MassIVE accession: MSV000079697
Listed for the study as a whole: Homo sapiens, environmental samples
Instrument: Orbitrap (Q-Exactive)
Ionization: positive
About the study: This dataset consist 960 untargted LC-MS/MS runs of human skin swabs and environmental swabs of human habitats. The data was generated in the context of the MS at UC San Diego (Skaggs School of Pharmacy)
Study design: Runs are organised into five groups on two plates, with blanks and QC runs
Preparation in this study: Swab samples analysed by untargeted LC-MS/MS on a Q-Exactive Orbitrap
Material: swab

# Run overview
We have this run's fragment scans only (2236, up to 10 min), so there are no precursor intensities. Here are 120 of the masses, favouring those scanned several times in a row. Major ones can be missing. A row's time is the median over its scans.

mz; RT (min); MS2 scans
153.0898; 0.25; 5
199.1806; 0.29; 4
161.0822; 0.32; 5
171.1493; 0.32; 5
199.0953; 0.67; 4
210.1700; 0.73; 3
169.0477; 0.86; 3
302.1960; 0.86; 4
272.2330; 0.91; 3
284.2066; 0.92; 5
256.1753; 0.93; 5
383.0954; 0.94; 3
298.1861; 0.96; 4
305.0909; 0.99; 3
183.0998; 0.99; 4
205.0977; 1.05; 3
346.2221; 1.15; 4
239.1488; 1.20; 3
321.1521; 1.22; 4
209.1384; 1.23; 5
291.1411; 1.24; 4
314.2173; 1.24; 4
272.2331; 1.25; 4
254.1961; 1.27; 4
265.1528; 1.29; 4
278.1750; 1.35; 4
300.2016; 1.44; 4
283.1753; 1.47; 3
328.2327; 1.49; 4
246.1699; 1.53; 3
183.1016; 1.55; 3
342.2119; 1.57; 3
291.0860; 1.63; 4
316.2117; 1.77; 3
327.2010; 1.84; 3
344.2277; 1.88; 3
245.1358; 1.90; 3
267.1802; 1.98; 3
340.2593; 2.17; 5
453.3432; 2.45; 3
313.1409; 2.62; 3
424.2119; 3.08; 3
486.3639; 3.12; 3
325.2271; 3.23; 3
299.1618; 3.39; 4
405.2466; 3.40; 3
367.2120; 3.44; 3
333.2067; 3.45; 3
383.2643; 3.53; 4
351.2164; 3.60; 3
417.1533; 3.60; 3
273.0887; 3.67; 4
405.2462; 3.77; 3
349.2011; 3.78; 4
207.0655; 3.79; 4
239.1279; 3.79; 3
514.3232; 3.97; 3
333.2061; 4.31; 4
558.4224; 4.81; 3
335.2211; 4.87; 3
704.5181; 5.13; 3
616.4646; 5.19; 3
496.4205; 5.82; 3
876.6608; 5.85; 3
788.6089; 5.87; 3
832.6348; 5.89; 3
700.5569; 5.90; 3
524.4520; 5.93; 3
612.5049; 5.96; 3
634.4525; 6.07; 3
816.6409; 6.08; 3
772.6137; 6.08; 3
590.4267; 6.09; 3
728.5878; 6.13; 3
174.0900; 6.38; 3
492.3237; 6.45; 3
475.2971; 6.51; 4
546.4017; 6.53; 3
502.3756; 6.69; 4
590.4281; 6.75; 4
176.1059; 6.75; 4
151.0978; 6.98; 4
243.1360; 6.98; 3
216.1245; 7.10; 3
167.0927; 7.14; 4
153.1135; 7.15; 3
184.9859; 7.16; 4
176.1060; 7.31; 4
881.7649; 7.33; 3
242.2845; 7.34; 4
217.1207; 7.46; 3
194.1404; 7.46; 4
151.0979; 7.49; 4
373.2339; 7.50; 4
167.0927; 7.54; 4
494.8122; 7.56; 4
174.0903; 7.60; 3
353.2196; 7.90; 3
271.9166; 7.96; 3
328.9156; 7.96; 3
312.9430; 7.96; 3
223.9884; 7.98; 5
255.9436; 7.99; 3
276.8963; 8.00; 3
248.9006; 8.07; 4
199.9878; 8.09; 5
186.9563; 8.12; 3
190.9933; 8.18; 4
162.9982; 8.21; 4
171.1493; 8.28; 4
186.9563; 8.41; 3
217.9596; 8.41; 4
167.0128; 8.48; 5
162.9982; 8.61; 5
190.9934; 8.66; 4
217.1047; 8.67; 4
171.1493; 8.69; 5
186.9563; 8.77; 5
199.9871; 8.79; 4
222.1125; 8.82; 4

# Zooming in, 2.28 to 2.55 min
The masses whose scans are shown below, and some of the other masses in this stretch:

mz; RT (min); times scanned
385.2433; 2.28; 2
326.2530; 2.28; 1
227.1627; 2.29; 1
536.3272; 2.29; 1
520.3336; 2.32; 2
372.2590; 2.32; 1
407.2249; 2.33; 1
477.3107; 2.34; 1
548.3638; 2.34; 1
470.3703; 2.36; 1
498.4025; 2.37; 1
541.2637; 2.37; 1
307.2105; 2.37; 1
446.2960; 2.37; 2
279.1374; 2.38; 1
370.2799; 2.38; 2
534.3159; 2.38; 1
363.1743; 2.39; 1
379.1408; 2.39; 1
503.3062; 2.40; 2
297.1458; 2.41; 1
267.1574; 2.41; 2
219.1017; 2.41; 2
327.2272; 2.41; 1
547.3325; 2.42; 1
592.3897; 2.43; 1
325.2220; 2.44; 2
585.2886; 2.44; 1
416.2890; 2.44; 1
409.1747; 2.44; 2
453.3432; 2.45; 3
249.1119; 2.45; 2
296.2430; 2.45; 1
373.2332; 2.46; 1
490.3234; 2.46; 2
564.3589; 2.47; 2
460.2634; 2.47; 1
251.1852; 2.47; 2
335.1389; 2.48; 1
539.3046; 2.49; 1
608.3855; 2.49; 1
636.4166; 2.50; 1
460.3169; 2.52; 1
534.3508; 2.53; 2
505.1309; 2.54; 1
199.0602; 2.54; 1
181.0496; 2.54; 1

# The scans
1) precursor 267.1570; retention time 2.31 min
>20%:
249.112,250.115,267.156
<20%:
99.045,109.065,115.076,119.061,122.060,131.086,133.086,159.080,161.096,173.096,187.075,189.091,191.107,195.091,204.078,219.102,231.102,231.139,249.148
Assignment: Small ions: 119.061 C7H7N2+, 115.076 C6H11O2+, 99.045 C5H7O2+. No formula scored well. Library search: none.

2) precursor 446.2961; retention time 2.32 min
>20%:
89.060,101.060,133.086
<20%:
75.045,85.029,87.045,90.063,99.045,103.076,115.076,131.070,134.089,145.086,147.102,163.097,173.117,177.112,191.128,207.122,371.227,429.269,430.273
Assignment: Likely formula C19H40O10 ([M+NH4]+, ion C19H44NO10+). Class: Organooxygen compounds.
Ranked candidates for C19H40O10 [M+NH4]+:
nonaethylene glycol monomethyl ether, COCCOCCOCCOCCOCCOCCOCCOCCOCCO (0.24)
CC(O)COCCOCCOCCOCCOCCOCCOCCOCCO (0.06)
none of these (0.70)
Peaks:
m/z 85.029 C4H5O2+
m/z 87.045 C4H7O2+
m/z 89.060 C4H9O2+
m/z 99.045 C5H7O2+
m/z 101.060 C5H9O2+
m/z 103.076 C5H11O2+
m/z 115.076 C6H11O2+
m/z 145.086 C7H13O3+
m/z 147.102 C7H15O3+
m/z 177.112 C8H17O4+
m/z 191.128 C9H19O4+
m/z 207.122 C9H19O5+
m/z 371.227 C16H35O9+ (loss of C3H9NO)
m/z 429.269 C19H41O10+ (loss of NH3)

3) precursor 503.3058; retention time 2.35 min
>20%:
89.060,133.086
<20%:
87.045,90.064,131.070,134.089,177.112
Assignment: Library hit: undecaethylene glycol; C22H46O12; [M+H]+; OCCOCCOCCOCCOCCOCCOCCOCCOCCOCCOCCO. Belongs to Organic oxygen compounds > Organooxygen compounds.
Peaks:
m/z 87.045 C4H7O2+
m/z 89.060 C4H9O2+ from *CCOCCO
m/z 131.070 C6H11O3+
m/z 177.112 C8H17O4+ from *CCOCCOCCOCCO

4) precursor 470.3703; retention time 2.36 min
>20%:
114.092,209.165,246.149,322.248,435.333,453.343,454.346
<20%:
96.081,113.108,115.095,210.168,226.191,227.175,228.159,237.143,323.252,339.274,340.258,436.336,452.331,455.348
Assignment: Tentatively O=C1CCCCCNC(=O)CCCCCNC(=O)CCCCCNC(=O)CCCCCN1 (C24H44N4O4, [M+NH4]+).
Ranked candidates for C24H44N4O4 [M+NH4]+:
O=C1CCCCCNC(=O)CCCCCNC(=O)CCCCCNC(=O)CCCCCN1 (0.59)
none of these (0.41)
Peaks:
m/z 96.081 C6H10N+
m/z 114.092 C6H12NO+
m/z 209.165 C12H21N2O+
m/z 226.191 C12H24N3O+
m/z 227.175 C12H23N2O2+
m/z 246.149 C15H20NO2+
m/z 322.248 C18H32N3O2+
m/z 435.333 C24H43N4O3+ (loss of H2O + NH3)
m/z 453.343 C24H45N4O4+ (loss of NH3)

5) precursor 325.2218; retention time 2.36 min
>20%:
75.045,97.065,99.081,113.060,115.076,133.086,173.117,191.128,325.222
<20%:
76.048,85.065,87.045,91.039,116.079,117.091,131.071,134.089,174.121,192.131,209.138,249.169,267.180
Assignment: Ion formula C15H33O7+; adduct and structure open.
Peaks:
m/z 75.045 C3H7O2+
m/z 85.065 C5H9O+
m/z 91.039 C3H7O3+
m/z 97.065 C6H9O+
m/z 99.081 C6H11O+
m/z 113.060 C6H9O2+
m/z 115.076 C6H11O2+
m/z 117.091 C6H13O2+
m/z 131.071 C6H11O3+
m/z 173.117 C9H17O3+
m/z 191.128 C9H19O4+
m/z 249.169 C12H25O5+ (loss of C3H8O2)
m/z 267.180 C12H27O6+ (loss of C3H6O)
m/z 325.222 C15H33O7+ (precursor)

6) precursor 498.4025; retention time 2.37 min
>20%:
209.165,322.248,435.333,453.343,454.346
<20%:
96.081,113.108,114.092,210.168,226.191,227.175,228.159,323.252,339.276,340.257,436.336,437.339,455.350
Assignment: Small ions: 114.092 C6H12NO+, 96.081 C6H10N+. No formula scored well. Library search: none.

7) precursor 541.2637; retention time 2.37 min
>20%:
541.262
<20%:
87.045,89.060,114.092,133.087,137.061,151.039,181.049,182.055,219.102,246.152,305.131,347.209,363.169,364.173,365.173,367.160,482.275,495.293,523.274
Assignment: Appears at about the same time as scan 3, and together they fit one molecule, C22H46O12, as [M+H]+ there and [M+K]+ here. From this scan alone: Small ions: 114.092 C6H12NO+, 89.060 C4H9O2+. Often a marker: 89.060 (polyethylene glycol unit); isomers are possible. No formula scored well. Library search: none.

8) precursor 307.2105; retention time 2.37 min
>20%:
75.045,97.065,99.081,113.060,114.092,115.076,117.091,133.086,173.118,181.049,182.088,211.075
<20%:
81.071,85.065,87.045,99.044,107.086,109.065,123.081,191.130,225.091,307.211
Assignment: Tentative composition C15H31O6+.
Peaks:
m/z 75.045 C3H7O2+
m/z 81.071 C6H9+
m/z 85.065 C5H9O+
m/z 87.045 C4H7O2+
m/z 97.065 C6H9O+
m/z 99.044 C5H7O2+
m/z 99.081 C6H11O+
m/z 107.086 C8H11+
m/z 109.065 C7H9O+
m/z 113.060 C6H9O2+
m/z 115.076 C6H11O2+
m/z 117.091 C6H13O2+
m/z 123.081 C8H11O+
m/z 173.118 C9H17O3+
m/z 307.211 C15H31O6+ (precursor)

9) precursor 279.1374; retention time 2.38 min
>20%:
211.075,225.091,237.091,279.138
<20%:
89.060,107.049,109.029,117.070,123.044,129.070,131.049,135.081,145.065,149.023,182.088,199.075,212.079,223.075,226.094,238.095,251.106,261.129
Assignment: Tentatively Oc1ccc2cc1Oc1ccc(cc1)CCC=CC=CC2 or a related isomer (C19H18O2, [M+H]+).
Ranked candidates for C19H18O2 [M+H]+:
Oc1ccc2cc1Oc1ccc(cc1)CCC=CC=CC2 (0.41)
Oc1ccc2cc1-c1cc(ccc1O)CCC=CC=CC2 (0.03)
none of these (0.56)
Peaks:
m/z 107.049 C7H7O+
m/z 109.029 C6H5O2+
m/z 117.070 C9H9+
m/z 123.044 C7H7O2+
m/z 129.070 C10H9+
m/z 131.049 C9H7O+
m/z 135.081 C9H11O+
m/z 145.065 C10H9O+
m/z 199.075 C13H11O2+ (loss of C6H8)
m/z 211.075 C14H11O2+ (loss of C5H8)
m/z 223.075 C15H11O2+ (loss of C4H8)
m/z 225.091 C15H13O2+ (loss of C4H6)
m/z 237.091 C16H13O2+ (loss of C3H6)
m/z 251.106 C17H15O2+ (loss of C2H4)
m/z 261.129 C19H17O+ (loss of H2O)
m/z 279.138 C19H19O2+ (precursor)

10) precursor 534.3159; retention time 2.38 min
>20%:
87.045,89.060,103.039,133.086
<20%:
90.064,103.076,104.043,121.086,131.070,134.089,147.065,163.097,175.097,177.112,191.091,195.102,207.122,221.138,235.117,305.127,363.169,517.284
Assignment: Small ions: 131.070 C6H11O3+, 103.039 C4H7O3+, 89.060 C4H9O2+, 87.045 C4H7O2+. Often a marker: 89.060 (polyethylene glycol unit); isomers are possible. No formula scored well. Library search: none.

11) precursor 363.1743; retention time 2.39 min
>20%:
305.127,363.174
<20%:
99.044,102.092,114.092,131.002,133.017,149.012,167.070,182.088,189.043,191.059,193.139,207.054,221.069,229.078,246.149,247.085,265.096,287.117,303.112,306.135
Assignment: The ion at 182.088 would be the monomer if this is a proton-bound dimer. Small ions: 114.092 C6H12NO+, 102.092 C5H12NO+, 99.044 C5H7O2+. No formula scored well. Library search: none.

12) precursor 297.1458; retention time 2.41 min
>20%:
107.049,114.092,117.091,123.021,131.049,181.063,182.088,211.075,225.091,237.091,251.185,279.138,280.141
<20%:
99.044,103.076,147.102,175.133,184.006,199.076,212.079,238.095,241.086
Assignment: Small ions: 147.102 C7H15O3+, 117.091 C6H13O2+, 114.092 C6H12NO+, 107.049 C7H7O+, 103.076 C5H11O2+, 99.044 C5H7O2+. No formula scored well. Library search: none.

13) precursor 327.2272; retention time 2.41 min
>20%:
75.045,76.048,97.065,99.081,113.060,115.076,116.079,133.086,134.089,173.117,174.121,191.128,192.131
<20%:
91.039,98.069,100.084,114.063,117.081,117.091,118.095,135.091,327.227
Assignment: Small ions: 173.117 C9H17O3+, 117.091 C6H13O2+, 115.076 C6H11O2+, 113.060 C6H9O2+, 99.081 C6H11O+, 97.065 C6H9O+, 91.039 C3H7O3+, 75.045 C3H7O2+. Candidate ion formulas, none certain: C17H31N2O4+ 0.30. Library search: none.

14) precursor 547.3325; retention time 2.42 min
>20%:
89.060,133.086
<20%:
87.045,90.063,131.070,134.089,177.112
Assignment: [M+H]+ of C24H50O13, probably dodecaethylene glycol, OCCOCCOCCOCCOCCOCCOCCOCCOCCOCCOCCOCCO. Class: Organooxygen compounds.
Ranked candidates for C24H50O13 [M+H]+:
dodecaethylene glycol, OCCOCCOCCOCCOCCOCCOCCOCCOCCOCCOCCOCCO (0.84)
none of these (0.16)
Peaks:
m/z 87.045 C4H7O2+
m/z 89.060 C4H9O2+ from *CCOCCO
m/z 177.112 C8H17O4+ from *CCOCCOCCOCCO

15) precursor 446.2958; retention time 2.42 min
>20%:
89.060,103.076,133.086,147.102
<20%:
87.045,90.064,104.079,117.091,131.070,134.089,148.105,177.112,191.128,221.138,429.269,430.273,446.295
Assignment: [M+NH4]+ of C19H40O10, probably nonaethylene glycol monomethyl ether, COCCOCCOCCOCCOCCOCCOCCOCCOCCO.
Ranked candidates for C19H40O10 [M+NH4]+:
nonaethylene glycol monomethyl ether, COCCOCCOCCOCCOCCOCCOCCOCCOCCO (0.73)
none of these (0.27)
Peaks:
m/z 87.045 C4H7O2+
m/z 89.060 C4H9O2+
m/z 103.076 C5H11O2+ from *CCOCCOC
m/z 147.102 C7H15O3+ from *CCOCCOCCOC
m/z 177.112 C8H17O4+
m/z 429.269 C19H41O10+ (loss of NH3)
m/z 446.295 C19H44NO10+ (precursor)

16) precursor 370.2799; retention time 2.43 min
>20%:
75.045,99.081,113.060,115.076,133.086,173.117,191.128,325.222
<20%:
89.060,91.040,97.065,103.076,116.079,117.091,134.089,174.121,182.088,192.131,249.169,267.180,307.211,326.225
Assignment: Likely formula C17H36O7 ([M+NH4]+, ion C17H40NO7+).
Peaks:
m/z 75.045 C3H7O2+
m/z 89.060 C4H9O2+
m/z 91.040 C3H7O3+
m/z 97.065 C6H9O+
m/z 99.081 C6H11O+
m/z 103.076 C5H11O2+
m/z 113.060 C6H9O2+
m/z 115.076 C6H11O2+
m/z 117.091 C6H13O2+
m/z 173.117 C9H17O3+
m/z 191.128 C9H19O4+
m/z 267.180 C12H27O6+
m/z 307.211 C15H31O6+
m/z 325.222 C15H33O7+ (loss of C2H7N)

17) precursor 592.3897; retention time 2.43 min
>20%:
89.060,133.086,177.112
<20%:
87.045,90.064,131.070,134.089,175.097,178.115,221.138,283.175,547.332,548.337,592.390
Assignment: Likely formula C26H54O13 ([M+NH4]+, ion C26H58NO13+). Class: Organooxygen compounds.
Ranked candidates for C26H54O13 [M+NH4]+:
CCOCCOCCOCCOCCOCCOCCOCCOCCOCCOCCOCCOCCO (0.43)
OCCOCCOCCOCCOCCOCCCCOCCOCCOCCOCCOCCOCCO (0.05)
none of these (0.52)
Peaks:
m/z 87.045 C4H7O2+
m/z 89.060 C4H9O2+
m/z 131.070 C6H11O3+
m/z 177.112 C8H17O4+
m/z 221.138 C10H21O5+
m/z 547.332 C24H51O13+ (loss of C2H7N)
m/z 592.390 C26H58NO13+ (precursor)

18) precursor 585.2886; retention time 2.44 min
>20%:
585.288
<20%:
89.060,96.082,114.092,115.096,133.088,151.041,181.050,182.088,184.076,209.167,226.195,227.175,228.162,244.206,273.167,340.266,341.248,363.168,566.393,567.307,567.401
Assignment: Appears at about the same time as scan 14, and together they fit one molecule, C24H50O13, as [M+H]+ there and [M+K]+ here. That would make the ion C24H50KO13+.

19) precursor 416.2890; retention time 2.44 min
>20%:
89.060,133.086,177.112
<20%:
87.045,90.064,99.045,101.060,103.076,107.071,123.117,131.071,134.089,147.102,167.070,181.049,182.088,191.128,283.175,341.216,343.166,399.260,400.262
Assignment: Small ions: 147.102 C7H15O3+, 103.076 C5H11O2+, 89.060 C4H9O2+, 87.045 C4H7O2+. Often a marker: 89.060 (polyethylene glycol unit); isomers are possible. No formula scored well. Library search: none.

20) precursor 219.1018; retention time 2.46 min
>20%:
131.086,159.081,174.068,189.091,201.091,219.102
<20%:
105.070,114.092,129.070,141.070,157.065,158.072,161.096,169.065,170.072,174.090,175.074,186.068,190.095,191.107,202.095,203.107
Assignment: Ion formula C13H15O3+; adduct and structure open.
Peaks:
m/z 105.070 C8H9+
m/z 129.070 C10H9+ (loss of C3H6O3)
m/z 131.086 C10H11+ (loss of C3H4O3)
m/z 141.070 C11H9+ (loss of C2H6O3)
m/z 157.065 C11H9O+ (loss of C2H6O2)
m/z 159.081 C11H11O+ (loss of C2H4O2)
m/z 161.096 C11H13O+ (loss of C2H2O2)
m/z 169.065 C12H9O+
m/z 174.068 C11H10O2+•
m/z 189.091 C12H13O2+ (loss of CH2O)
m/z 191.107 C12H15O2+ (loss of CO)
m/z 201.091 C13H13O2+ (loss of H2O)
m/z 219.102 C13H15O3+ (precursor)

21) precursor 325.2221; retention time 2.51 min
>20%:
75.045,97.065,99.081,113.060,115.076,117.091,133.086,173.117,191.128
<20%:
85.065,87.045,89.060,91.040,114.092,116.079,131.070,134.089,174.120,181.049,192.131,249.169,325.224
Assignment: Likely formula C15H32O7 ([M+H]+, ion C15H33O7+).
Ranked candidates for C15H32O7 [M+H]+:
CC(O)COCC(COCC(C)OCC(C)O)OCC(C)O (0.12)
CC(O)COC(C)COCC(O)COC(C)COC(C)CO (0.05)
none of these (0.83)
Peaks:
m/z 75.045 C3H7O2+
m/z 89.060 C4H9O2+
m/z 91.040 C3H7O3+
m/z 97.065 C6H9O+
m/z 99.081 C6H11O+
m/z 113.060 C6H9O2+
m/z 115.076 C6H11O2+
m/z 117.091 C6H13O2+
m/z 173.117 C9H17O3+
m/z 191.128 C9H19O4+
m/z 249.169 C12H25O5+ (loss of C3H8O2)
m/z 325.224 C15H33O7+ (precursor)

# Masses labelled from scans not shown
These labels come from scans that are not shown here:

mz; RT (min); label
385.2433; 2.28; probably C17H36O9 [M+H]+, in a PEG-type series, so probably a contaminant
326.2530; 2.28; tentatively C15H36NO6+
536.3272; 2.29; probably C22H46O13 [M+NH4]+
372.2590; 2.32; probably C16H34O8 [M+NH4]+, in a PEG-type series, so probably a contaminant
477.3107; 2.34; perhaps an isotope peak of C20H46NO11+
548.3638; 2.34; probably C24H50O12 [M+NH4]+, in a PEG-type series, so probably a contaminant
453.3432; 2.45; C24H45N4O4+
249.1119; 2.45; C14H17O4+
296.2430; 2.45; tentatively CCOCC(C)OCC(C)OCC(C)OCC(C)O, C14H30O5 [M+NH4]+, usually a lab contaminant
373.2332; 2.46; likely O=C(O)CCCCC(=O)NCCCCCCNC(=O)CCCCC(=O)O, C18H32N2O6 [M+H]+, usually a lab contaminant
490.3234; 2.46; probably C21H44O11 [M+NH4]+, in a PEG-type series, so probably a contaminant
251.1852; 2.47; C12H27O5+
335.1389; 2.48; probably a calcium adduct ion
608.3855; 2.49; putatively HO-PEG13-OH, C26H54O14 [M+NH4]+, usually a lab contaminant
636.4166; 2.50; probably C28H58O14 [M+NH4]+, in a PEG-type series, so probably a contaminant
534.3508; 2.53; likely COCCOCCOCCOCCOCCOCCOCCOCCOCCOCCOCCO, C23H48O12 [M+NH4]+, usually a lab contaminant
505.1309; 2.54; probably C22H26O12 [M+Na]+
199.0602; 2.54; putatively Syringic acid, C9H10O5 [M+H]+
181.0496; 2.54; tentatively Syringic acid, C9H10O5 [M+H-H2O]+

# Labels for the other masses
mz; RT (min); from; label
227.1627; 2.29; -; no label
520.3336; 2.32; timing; probably [M+NH4]+ of the molecule that gives 503.3062 (putatively undecaethylene glycol), usually a lab contaminant
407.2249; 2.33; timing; probably [M+Na]+ of the molecule that gives 385.2433 (C17H36O9), in a PEG-type series, so probably a contaminant
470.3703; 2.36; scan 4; tentatively O=C1CCCCCNC(=O)CCCCCNC(=O)CCCCCNC(=O)CCCCCN1, C24H44N4O4 [M+NH4]+, usually a lab contaminant
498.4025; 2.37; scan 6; no label
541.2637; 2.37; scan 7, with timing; probably [M+K]+ of the molecule that gives 503.3062 (putatively undecaethylene glycol), usually a lab contaminant
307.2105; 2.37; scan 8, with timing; probably [M+H-H2O]+ of the molecule that gives 325.2220 (C15H32O7)
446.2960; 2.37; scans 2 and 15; likely nonaethylene glycol monomethyl ether, C19H40O10 [M+NH4]+, usually a lab contaminant
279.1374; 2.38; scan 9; tentatively Oc1ccc2cc1Oc1ccc(cc1)CCC=CC=CC2 or an isomer, C19H18O2 [M+H]+
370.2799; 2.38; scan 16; probably C17H36O7 [M+NH4]+
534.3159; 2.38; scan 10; no label
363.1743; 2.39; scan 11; no label
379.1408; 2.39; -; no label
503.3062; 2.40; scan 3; putatively undecaethylene glycol, C22H46O12 [M+H]+, usually a lab contaminant
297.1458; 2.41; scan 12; no label
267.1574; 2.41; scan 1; no label
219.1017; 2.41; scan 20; C13H15O3+
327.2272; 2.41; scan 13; no label
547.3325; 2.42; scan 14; likely dodecaethylene glycol, C24H50O13 [M+H]+, usually a lab contaminant
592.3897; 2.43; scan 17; probably C26H54O13 [M+NH4]+, in a PEG-type series, so probably a contaminant
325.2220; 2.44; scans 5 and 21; probably C15H32O7 [M+H]+
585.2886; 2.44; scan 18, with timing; probably [M+K]+ of the molecule that gives 547.3325 (likely dodecaethylene glycol), usually a lab contaminant
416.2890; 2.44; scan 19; no label
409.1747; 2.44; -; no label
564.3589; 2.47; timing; probably [M+NH4]+ of the molecule that gives 547.3325 (likely dodecaethylene glycol), usually a lab contaminant
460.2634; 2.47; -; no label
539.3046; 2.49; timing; probably [M+Na]+ of the molecule that gives 534.3508 (likely COCCOCCOCCOCCOCCOCCOCCOCCOCCOCCOCCO), usually a lab contaminant
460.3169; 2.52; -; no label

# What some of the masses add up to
- At 2.28 min, 2 masses probably come from one molecule, C17H36O9, in a PEG-type series, so probably a contaminant: 385.2433 [M+H]+ and 407.2249 [M+Na]+.
- At 2.40 min, 3 masses probably come from one molecule, putatively undecaethylene glycol (C22H46O12), usually a lab contaminant: 503.3062 [M+H]+, 520.3336 [M+NH4]+ and 541.2637 [M+K]+.
- At 2.42 min, 3 masses probably come from one molecule, likely dodecaethylene glycol (C24H50O13), usually a lab contaminant: 547.3325 [M+H]+, 564.3589 [M+NH4]+ and 585.2886 [M+K]+.
- At 2.44 min, 2 masses probably come from one molecule, C15H32O7: 325.2220 [M+H]+ and 307.2105 [M+H-H2O]+.
- At 2.53 min, 2 masses probably come from one molecule, likely COCCOCCOCCOCCOCCOCCOCCOCCOCCOCCOCCO (C23H48O12), usually a lab contaminant: 534.3508 [M+NH4]+ and 539.3046 [M+Na]+.